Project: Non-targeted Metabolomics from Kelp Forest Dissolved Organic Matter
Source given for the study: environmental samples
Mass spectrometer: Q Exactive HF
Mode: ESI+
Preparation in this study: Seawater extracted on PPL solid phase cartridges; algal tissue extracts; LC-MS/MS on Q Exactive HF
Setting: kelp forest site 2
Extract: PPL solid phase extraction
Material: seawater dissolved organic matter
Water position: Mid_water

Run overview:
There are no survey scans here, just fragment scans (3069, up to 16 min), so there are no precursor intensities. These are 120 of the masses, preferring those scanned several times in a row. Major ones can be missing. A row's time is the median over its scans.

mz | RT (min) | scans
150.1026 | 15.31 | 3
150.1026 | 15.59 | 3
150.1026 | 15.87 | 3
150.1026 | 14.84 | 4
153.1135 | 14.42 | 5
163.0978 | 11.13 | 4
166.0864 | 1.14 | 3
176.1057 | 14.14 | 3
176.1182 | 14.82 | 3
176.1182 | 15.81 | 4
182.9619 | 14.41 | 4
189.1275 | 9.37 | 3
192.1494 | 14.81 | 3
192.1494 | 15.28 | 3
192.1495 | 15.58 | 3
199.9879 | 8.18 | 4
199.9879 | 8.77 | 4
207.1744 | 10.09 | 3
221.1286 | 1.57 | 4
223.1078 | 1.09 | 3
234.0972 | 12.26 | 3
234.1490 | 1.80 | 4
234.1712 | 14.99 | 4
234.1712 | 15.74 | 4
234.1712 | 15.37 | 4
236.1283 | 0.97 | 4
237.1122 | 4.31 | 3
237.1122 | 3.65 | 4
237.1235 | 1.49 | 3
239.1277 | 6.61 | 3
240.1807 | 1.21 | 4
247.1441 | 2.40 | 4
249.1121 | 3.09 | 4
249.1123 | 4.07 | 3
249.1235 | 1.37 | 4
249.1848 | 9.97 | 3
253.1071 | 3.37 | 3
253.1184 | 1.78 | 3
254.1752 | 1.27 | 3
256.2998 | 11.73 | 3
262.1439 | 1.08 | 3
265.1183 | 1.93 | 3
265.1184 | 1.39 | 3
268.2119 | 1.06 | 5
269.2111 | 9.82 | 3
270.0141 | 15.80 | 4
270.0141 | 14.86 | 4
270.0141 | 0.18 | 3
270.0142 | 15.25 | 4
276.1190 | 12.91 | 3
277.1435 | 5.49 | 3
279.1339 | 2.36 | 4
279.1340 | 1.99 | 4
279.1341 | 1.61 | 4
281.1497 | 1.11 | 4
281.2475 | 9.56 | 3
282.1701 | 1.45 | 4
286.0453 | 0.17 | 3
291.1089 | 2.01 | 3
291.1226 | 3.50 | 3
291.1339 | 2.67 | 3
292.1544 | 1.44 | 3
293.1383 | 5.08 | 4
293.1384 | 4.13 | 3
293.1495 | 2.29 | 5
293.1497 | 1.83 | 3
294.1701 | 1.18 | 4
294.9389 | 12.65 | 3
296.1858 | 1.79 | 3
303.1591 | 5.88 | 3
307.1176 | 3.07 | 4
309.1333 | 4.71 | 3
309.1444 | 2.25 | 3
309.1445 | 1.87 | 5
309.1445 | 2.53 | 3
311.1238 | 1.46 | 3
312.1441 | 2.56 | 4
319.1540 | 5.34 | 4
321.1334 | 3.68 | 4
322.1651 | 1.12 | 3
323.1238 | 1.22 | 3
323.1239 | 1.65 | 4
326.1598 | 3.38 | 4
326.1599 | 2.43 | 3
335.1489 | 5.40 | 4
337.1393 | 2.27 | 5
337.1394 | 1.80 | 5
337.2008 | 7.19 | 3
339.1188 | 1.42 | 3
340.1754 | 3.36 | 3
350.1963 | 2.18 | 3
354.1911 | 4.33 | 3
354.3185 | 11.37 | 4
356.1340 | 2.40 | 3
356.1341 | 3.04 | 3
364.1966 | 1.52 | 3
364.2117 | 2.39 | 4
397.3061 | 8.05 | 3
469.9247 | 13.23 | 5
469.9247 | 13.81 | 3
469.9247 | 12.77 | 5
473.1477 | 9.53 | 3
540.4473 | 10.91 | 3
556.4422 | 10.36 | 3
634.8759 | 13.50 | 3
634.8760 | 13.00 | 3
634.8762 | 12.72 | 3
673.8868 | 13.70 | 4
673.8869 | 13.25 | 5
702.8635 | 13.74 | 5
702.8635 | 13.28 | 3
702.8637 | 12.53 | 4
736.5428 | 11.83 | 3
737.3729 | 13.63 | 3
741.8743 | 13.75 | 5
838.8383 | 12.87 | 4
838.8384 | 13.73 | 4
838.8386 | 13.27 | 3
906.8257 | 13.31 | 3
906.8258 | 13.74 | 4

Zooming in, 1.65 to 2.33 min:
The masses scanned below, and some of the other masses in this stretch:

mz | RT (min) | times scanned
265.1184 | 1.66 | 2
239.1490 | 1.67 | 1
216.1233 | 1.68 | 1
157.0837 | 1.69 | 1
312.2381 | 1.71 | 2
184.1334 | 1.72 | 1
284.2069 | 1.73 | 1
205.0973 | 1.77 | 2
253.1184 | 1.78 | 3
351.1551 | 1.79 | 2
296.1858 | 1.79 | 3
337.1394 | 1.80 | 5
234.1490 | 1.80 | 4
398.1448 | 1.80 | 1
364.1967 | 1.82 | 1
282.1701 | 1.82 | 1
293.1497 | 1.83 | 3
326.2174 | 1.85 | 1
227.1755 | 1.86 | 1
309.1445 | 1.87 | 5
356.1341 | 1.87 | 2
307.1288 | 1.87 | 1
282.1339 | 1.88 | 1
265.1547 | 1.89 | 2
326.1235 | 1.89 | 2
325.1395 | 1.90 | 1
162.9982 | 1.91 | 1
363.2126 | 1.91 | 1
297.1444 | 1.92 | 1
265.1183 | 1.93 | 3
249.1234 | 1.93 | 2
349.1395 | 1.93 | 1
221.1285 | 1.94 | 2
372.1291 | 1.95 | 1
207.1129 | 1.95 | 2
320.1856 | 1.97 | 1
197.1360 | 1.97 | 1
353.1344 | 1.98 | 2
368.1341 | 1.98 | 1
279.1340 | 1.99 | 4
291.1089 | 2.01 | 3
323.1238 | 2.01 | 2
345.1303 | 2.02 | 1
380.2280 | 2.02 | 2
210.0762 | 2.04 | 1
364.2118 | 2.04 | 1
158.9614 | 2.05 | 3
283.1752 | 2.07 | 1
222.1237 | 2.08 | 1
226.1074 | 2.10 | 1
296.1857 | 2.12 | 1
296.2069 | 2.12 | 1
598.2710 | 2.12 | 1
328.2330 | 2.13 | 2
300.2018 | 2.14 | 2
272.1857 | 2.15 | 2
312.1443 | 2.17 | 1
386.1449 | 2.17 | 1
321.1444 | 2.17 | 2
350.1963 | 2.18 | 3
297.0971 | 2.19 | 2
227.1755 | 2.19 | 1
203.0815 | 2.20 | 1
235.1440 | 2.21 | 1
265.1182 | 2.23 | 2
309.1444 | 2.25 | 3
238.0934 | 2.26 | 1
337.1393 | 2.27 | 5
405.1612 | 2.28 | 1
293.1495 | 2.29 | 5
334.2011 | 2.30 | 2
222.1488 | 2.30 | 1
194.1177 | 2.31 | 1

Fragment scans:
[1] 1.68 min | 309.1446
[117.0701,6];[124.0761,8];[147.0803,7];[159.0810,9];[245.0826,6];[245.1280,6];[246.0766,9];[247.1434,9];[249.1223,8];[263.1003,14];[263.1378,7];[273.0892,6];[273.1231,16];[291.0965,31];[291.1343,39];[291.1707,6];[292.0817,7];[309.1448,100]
Fragment formulas: 291.1343 C15H19N2O4+, 159.0810 C11H11O+. Ion formula C15H21N2O5+; adduct and structure open. Confidence 0.99.

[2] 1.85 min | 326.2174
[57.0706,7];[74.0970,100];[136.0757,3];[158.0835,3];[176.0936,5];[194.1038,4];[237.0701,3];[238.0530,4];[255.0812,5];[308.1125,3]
By mass alone: 74.0970 C4H12N+. Ranked ion formulas (unconfirmed): C14H32NO7+ 0.25.

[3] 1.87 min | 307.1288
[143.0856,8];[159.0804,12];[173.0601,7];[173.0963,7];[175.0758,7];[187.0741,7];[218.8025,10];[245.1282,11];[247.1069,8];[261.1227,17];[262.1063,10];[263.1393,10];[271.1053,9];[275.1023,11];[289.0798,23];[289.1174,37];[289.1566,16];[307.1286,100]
Precursor loses CH4O to 275.1023, CO2 to 263.1393. Ion formula C15H19N2O5+; adduct and structure open. This scan alone may not settle the call.

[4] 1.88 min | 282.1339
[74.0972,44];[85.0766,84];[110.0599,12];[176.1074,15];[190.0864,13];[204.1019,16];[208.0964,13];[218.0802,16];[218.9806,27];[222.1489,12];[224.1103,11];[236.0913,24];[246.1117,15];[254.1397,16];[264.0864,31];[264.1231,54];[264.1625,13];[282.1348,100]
Precursor loses H2O to 264.1231, CO to 254.1397. Ion formula C14H20NO5+; adduct and structure open. This scan alone may not settle the call.

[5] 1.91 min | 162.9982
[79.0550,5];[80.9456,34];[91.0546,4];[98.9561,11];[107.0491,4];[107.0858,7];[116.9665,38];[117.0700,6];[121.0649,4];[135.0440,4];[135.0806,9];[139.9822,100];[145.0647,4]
Likely inorganic or metal-containing ion. This scan alone may not settle the call. Confidence 0.78.

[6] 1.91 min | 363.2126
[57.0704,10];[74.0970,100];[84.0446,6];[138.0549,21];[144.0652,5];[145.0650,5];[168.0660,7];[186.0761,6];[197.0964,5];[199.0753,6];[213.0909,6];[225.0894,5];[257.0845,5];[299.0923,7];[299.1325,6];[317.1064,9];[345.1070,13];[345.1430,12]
By mass alone: 84.0446 C4H6NO+, 74.0970 C4H12N+, 57.0704 C4H9+. Ranked ion formulas (unconfirmed): C16H31N2O7+ 0.20.

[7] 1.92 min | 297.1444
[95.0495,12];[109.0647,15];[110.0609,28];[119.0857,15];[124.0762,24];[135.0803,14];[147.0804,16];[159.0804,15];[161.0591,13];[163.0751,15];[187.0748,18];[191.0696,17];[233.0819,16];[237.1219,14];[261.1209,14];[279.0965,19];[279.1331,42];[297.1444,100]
Assigned ions: 233.0819 C13H13O4+, 159.0804 C11H11O+, 147.0804 C10H11O+, 124.0762 C7H10NO+, 119.0857 C9H11+, 110.0609 C6H8NO+. Ion formula probably C14H21N2O5+. Confidence 0.58.

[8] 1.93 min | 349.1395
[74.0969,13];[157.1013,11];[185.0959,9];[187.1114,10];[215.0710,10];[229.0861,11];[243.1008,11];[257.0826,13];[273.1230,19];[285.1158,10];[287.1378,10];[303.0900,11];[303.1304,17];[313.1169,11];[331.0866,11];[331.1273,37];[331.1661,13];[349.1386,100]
Ion formula probably C17H21N2O6+. This scan alone may not settle the call.

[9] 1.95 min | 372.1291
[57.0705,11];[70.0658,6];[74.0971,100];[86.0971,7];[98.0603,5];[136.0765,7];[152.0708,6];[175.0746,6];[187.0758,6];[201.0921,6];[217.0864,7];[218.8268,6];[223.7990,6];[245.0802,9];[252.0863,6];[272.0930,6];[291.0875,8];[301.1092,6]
Ion formula probably C16H22NO9+. This spectrum alone may not be enough to confirm it. Confidence 0.53.

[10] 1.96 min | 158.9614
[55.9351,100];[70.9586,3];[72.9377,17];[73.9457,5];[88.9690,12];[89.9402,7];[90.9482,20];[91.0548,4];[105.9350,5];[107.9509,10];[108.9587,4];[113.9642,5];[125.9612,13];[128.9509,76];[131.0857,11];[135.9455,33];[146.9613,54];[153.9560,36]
Likely salt cluster ion. Confidence 0.80.

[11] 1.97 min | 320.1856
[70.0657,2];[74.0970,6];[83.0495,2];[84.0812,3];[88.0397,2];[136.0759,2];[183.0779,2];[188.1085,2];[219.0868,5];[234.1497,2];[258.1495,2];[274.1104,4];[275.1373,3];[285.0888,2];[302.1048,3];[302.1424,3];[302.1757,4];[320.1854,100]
Precursor loses H2O to 302.1757. Fragment formulas: 302.1757 C18H24NO3+, 136.0759 C8H10NO+, 88.0397 C3H6NO2+, 84.0812 C5H10N+, 74.0970 C4H12N+, 70.0657 C4H8N+. Ion formula probably C18H26NO4+. Confidence 0.84.

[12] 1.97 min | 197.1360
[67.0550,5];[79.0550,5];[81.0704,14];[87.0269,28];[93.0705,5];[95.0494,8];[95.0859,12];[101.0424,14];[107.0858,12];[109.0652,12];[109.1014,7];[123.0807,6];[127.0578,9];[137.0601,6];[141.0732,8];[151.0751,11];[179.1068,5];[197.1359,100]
Precursor loses C4H8 to 141.0732. By mass alone: 109.1014 C8H13+, 107.0858 C8H11+, 95.0859 C7H11+, 93.0705 C7H9+, 81.0704 C6H9+.

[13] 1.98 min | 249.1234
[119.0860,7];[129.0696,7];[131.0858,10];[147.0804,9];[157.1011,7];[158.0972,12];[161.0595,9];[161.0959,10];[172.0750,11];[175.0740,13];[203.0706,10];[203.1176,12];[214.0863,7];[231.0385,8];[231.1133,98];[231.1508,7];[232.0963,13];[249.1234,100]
Precursor loses NH3 to 232.0963, H2O to 231.1133, CH2O2 to 203.1176. Likely formula C13H16N2O3 ([M+H]+, ion C13H17N2O3+). This scan alone may not settle the call. Confidence 0.70.

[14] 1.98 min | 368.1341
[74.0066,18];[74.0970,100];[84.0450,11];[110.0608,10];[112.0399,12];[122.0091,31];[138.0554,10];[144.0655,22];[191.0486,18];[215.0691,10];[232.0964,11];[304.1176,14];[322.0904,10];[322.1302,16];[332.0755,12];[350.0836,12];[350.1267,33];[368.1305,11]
Precursor loses CH2O2 to 322.1302. Fragment formulas: 322.1302 C16H20NO6+, 144.0655 C6H10NO3+, 122.0091 C2H4NO5+, 112.0399 C5H6NO2+, 84.0450 C4H6NO+, 74.0970 C4H12N+. Ion formula probably C17H22NO8+. Confidence 0.86.

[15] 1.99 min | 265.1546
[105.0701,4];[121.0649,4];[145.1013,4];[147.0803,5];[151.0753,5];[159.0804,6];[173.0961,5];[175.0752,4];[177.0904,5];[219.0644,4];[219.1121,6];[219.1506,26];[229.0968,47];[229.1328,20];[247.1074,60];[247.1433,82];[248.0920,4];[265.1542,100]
Precursor loses CH2O2 to 219.1506. Ion formula C14H21N2O3+; adduct and structure open. This scan alone may not settle the call.

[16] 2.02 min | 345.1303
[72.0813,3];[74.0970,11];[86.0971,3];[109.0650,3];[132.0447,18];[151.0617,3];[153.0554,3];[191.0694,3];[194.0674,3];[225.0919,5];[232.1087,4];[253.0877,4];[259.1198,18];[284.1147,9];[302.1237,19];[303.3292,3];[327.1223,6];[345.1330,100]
By mass alone: 153.0554 C8H9O3+, 109.0650 C7H9O+, 86.0971 C5H12N+, 74.0970 C4H12N+, 72.0813 C4H10N+. Possible markers: 86.0971 (leucine or isoleucine immonium).

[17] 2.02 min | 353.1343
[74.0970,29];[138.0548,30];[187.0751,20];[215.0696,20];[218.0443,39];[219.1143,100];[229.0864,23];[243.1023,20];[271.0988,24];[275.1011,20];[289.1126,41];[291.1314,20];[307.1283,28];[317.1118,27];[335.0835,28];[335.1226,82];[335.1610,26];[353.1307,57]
Ion formula probably C16H21N2O7+. This scan alone may not settle the call.

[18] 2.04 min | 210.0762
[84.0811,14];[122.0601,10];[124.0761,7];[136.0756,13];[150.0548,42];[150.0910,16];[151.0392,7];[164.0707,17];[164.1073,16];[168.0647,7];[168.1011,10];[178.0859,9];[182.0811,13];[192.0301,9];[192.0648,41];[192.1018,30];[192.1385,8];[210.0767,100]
Precursor loses CO to 182.0811, CH2O2 to 164.0707, C2H4O2 to 150.0548, C2H2O3 to 136.0756. Assigned ions: 164.0707 C9H10NO2+, 150.0548 C8H8NO2+, 136.0756 C8H10NO+. Likely formula C10H11NO4 ([M+H]+, ion C10H12NO4+). Confidence 0.82.

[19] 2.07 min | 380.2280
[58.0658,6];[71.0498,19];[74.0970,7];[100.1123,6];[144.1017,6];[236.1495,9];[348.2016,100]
Precursor loses CH4O to 348.2016. Peaks explained: 348.2016 C16H30NO7+, 71.0498 C4H7O+. Ion formula probably C17H34NO8+. Confidence 0.51.

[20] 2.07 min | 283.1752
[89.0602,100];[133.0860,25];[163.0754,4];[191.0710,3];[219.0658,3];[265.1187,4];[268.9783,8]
Fragment formulas: 133.0860 C6H13O3+, 89.0602 C4H9O2+. [M+H]+ of C12H26O7, probably Hexaethylene glycol, OCCOCCOCCOCCOCCOCCO. Confidence 0.79. Likely class: Organooxygen compounds.
Structure candidates for C12H26O7 [M+H]+, most likely first:
Hexaethylene glycol, OCCOCCOCCOCCOCCOCCO 0.79
something else 0.21

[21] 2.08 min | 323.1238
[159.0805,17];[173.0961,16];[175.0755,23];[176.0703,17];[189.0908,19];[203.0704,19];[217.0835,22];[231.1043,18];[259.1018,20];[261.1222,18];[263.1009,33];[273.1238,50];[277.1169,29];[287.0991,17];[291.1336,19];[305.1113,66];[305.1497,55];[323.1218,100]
By mass alone: 173.0961 C12H13O+, 159.0805 C11H11O+.

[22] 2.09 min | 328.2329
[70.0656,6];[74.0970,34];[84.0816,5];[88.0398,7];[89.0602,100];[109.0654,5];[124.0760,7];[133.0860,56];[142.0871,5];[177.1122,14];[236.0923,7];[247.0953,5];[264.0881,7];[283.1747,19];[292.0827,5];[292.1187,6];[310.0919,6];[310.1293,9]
Precursor loses C2H7N to 283.1747. Assigned product ions: 177.1122 C8H17O4+, 133.0860 C6H13O3+, 109.0654 C7H9O+, 89.0602 C4H9O2+. Ion formula probably C14H34NO7+. Confidence 0.78.

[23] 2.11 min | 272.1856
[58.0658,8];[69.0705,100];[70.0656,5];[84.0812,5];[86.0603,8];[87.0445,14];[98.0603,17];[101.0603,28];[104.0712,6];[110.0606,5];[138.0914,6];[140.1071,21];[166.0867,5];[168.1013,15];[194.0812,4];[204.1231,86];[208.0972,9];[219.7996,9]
Precursor loses C5H8 to 204.1231. Peaks explained: 204.1231 C9H18NO4+, 101.0603 C5H9O2+, 69.0705 C5H9+. Ion formula probably C14H26NO4+. Confidence 0.84.

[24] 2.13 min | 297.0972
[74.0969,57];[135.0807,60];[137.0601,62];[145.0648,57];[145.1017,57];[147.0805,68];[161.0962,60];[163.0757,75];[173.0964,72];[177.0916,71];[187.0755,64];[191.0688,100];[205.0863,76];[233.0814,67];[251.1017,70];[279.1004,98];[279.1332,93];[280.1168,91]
Precursor loses CH2O2 + H2O to 233.0814. Likely formula C14H16O7 ([M+H]+, ion C14H17O7+). This scan alone may not settle the call. Confidence 0.73.

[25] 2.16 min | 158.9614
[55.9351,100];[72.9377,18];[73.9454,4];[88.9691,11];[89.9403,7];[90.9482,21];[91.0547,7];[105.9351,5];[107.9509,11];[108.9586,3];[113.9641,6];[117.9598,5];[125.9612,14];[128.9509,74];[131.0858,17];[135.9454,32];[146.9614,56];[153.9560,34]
Likely salt cluster ion. Confidence 0.80.

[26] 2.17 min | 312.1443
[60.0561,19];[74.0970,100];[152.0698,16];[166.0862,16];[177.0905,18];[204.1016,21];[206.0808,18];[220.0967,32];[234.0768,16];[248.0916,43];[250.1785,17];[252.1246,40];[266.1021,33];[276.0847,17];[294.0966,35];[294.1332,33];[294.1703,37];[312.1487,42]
Precursor loses C2H6O to 266.1021, C2H4O2 to 252.1246, C6H10O4 to 166.0862. Assigned ions: 266.1021 C13H16NO5+, 252.1246 C13H18NO4+, 248.0916 C13H14NO4+, 220.0967 C12H14NO3+, 204.1016 C12H14NO2+, 74.0970 C4H12N+. Likely formula C15H21NO6 ([M+H]+, ion C15H22NO6+). Confidence 0.75.

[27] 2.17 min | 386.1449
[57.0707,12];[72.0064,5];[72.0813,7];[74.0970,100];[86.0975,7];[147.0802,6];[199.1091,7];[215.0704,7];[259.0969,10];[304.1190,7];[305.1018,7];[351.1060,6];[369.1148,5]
Ion formula probably C17H24NO9+. This ion alone may not settle the call. Confidence 0.57.

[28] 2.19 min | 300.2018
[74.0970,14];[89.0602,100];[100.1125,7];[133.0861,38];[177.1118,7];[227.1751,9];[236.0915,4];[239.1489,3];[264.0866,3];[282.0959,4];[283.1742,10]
Elutes with scan 20, and the two masses fit one molecule, C12H26O7, as [M+H]+ there and [M+NH4]+ here. Assigned product ions: 133.0861 C6H13O3+, 89.0602 C4H9O2+. [M+NH4]+ of C12H26O7, probably Hexaethylene glycol, OCCOCCOCCOCCOCCOCCO. Confidence 0.90. Likely class: Organooxygen compounds.
Structure candidates for C12H26O7 [M+NH4]+, most likely first:
Hexaethylene glycol, OCCOCCOCCOCCOCCOCCO 0.90
something else 0.10

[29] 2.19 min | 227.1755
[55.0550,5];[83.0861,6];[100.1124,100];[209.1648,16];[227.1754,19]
Assigned product ions: 209.1648 C12H21N2O+, 100.1124 C6H14N+, 83.0861 C6H11+. Ion formula C12H23N2O2+; adduct and structure open. Confidence 1.00.

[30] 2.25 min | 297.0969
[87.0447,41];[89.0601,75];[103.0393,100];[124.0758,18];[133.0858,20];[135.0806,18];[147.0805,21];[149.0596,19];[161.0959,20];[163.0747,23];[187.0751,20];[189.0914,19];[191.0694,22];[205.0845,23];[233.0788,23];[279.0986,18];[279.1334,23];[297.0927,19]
Ranked ion formulas (unconfirmed): C14H17O7+ 0.83. Top candidate: [M+H]+ of C14H16O7. Assuming C14H17O7+: peaks explained: 187.0751 C12H11O2+, 161.0959 C11H13O+, 147.0805 C10H11O+, 103.0393 C4H7O3+, 89.0601 C4H9O2+, 87.0447 C4H7O2+.

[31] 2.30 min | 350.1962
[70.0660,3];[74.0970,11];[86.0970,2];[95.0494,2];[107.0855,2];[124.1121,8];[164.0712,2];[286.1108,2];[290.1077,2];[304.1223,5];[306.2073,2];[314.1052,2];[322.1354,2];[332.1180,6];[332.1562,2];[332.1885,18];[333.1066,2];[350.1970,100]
Precursor loses CO2 to 306.2073. Ion formula probably C19H28NO5+. This scan alone may not settle the call.

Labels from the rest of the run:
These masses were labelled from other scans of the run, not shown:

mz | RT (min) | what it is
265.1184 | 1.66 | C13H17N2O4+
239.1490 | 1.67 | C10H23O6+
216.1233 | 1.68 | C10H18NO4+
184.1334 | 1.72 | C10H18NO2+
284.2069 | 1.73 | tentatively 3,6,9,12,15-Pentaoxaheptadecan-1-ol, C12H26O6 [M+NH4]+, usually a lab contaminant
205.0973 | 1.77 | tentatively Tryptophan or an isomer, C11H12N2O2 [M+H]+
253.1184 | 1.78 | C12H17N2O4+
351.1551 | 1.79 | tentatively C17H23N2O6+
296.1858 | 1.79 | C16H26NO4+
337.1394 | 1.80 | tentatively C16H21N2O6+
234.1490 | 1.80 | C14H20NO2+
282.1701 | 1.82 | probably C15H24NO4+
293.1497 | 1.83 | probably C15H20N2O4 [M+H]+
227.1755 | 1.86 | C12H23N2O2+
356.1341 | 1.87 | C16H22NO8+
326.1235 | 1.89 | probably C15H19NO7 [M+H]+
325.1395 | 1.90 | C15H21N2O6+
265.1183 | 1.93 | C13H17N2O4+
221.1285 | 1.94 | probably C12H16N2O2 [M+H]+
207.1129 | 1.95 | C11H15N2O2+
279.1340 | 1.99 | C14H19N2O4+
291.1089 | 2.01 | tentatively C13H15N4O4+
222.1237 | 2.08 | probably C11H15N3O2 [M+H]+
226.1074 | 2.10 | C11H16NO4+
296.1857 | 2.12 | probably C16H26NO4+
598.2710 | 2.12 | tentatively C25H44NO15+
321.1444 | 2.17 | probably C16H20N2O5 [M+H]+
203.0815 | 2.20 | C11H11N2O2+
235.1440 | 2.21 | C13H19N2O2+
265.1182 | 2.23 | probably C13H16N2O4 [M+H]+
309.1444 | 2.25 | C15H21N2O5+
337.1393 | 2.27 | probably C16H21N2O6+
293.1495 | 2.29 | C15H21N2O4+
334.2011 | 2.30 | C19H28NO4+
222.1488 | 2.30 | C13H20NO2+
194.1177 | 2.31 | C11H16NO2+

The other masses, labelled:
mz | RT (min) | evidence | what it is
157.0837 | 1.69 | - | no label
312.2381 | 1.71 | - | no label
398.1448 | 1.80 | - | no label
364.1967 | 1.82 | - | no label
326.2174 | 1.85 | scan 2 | no label
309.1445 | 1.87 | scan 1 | C15H21N2O5+
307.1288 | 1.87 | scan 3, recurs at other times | probably C15H19N2O5+ (perhaps background, or a peak's tail)
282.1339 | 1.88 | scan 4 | probably C14H20NO5+
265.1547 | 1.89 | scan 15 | probably C14H21N2O3+
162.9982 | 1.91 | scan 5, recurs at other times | probably an inorganic or metal-containing ion (perhaps background, or a peak's tail)
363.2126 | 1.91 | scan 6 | no label
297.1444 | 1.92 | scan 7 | tentatively C14H21N2O5+
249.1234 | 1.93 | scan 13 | probably C13H16N2O3 [M+H]+
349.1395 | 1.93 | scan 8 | tentatively C17H21N2O6+
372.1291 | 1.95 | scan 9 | tentatively C16H22NO9+
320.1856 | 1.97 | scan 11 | tentatively C18H26NO4+
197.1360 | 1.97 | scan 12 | no label
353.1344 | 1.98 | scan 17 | tentatively C16H21N2O7+
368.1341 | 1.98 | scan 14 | tentatively C17H22NO8+
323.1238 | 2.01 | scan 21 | no label
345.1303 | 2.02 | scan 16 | no label
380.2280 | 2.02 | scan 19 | tentatively C17H34NO8+
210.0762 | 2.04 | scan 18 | probably C10H11NO4 [M+H]+
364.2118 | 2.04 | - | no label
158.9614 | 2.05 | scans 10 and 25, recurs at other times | probably a salt cluster ion (perhaps background, or a peak's tail)
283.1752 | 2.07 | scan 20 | likely Hexaethylene glycol, C12H26O7 [M+H]+, usually a lab contaminant
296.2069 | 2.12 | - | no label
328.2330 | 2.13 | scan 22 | tentatively C14H34NO7+, in a PEG-type series, so probably a contaminant
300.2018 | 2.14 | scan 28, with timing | probably [M+NH4]+ of the molecule that gives 283.1752 (likely Hexaethylene glycol), usually a lab contaminant
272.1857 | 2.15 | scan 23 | tentatively C14H26NO4+
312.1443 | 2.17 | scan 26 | probably C15H21NO6 [M+H]+
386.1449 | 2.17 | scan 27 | tentatively C17H24NO9+
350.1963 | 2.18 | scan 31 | tentatively C19H28NO5+
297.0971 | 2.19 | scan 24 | probably C14H16O7 [M+H]+
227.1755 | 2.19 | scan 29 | C12H23N2O2+
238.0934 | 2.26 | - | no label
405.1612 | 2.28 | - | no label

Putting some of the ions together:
- At 2.07 min, 2 masses probably come from one molecule, likely Hexaethylene glycol (C12H26O7), usually a lab contaminant: 283.1752 [M+H]+ and 300.2018 [M+NH4]+.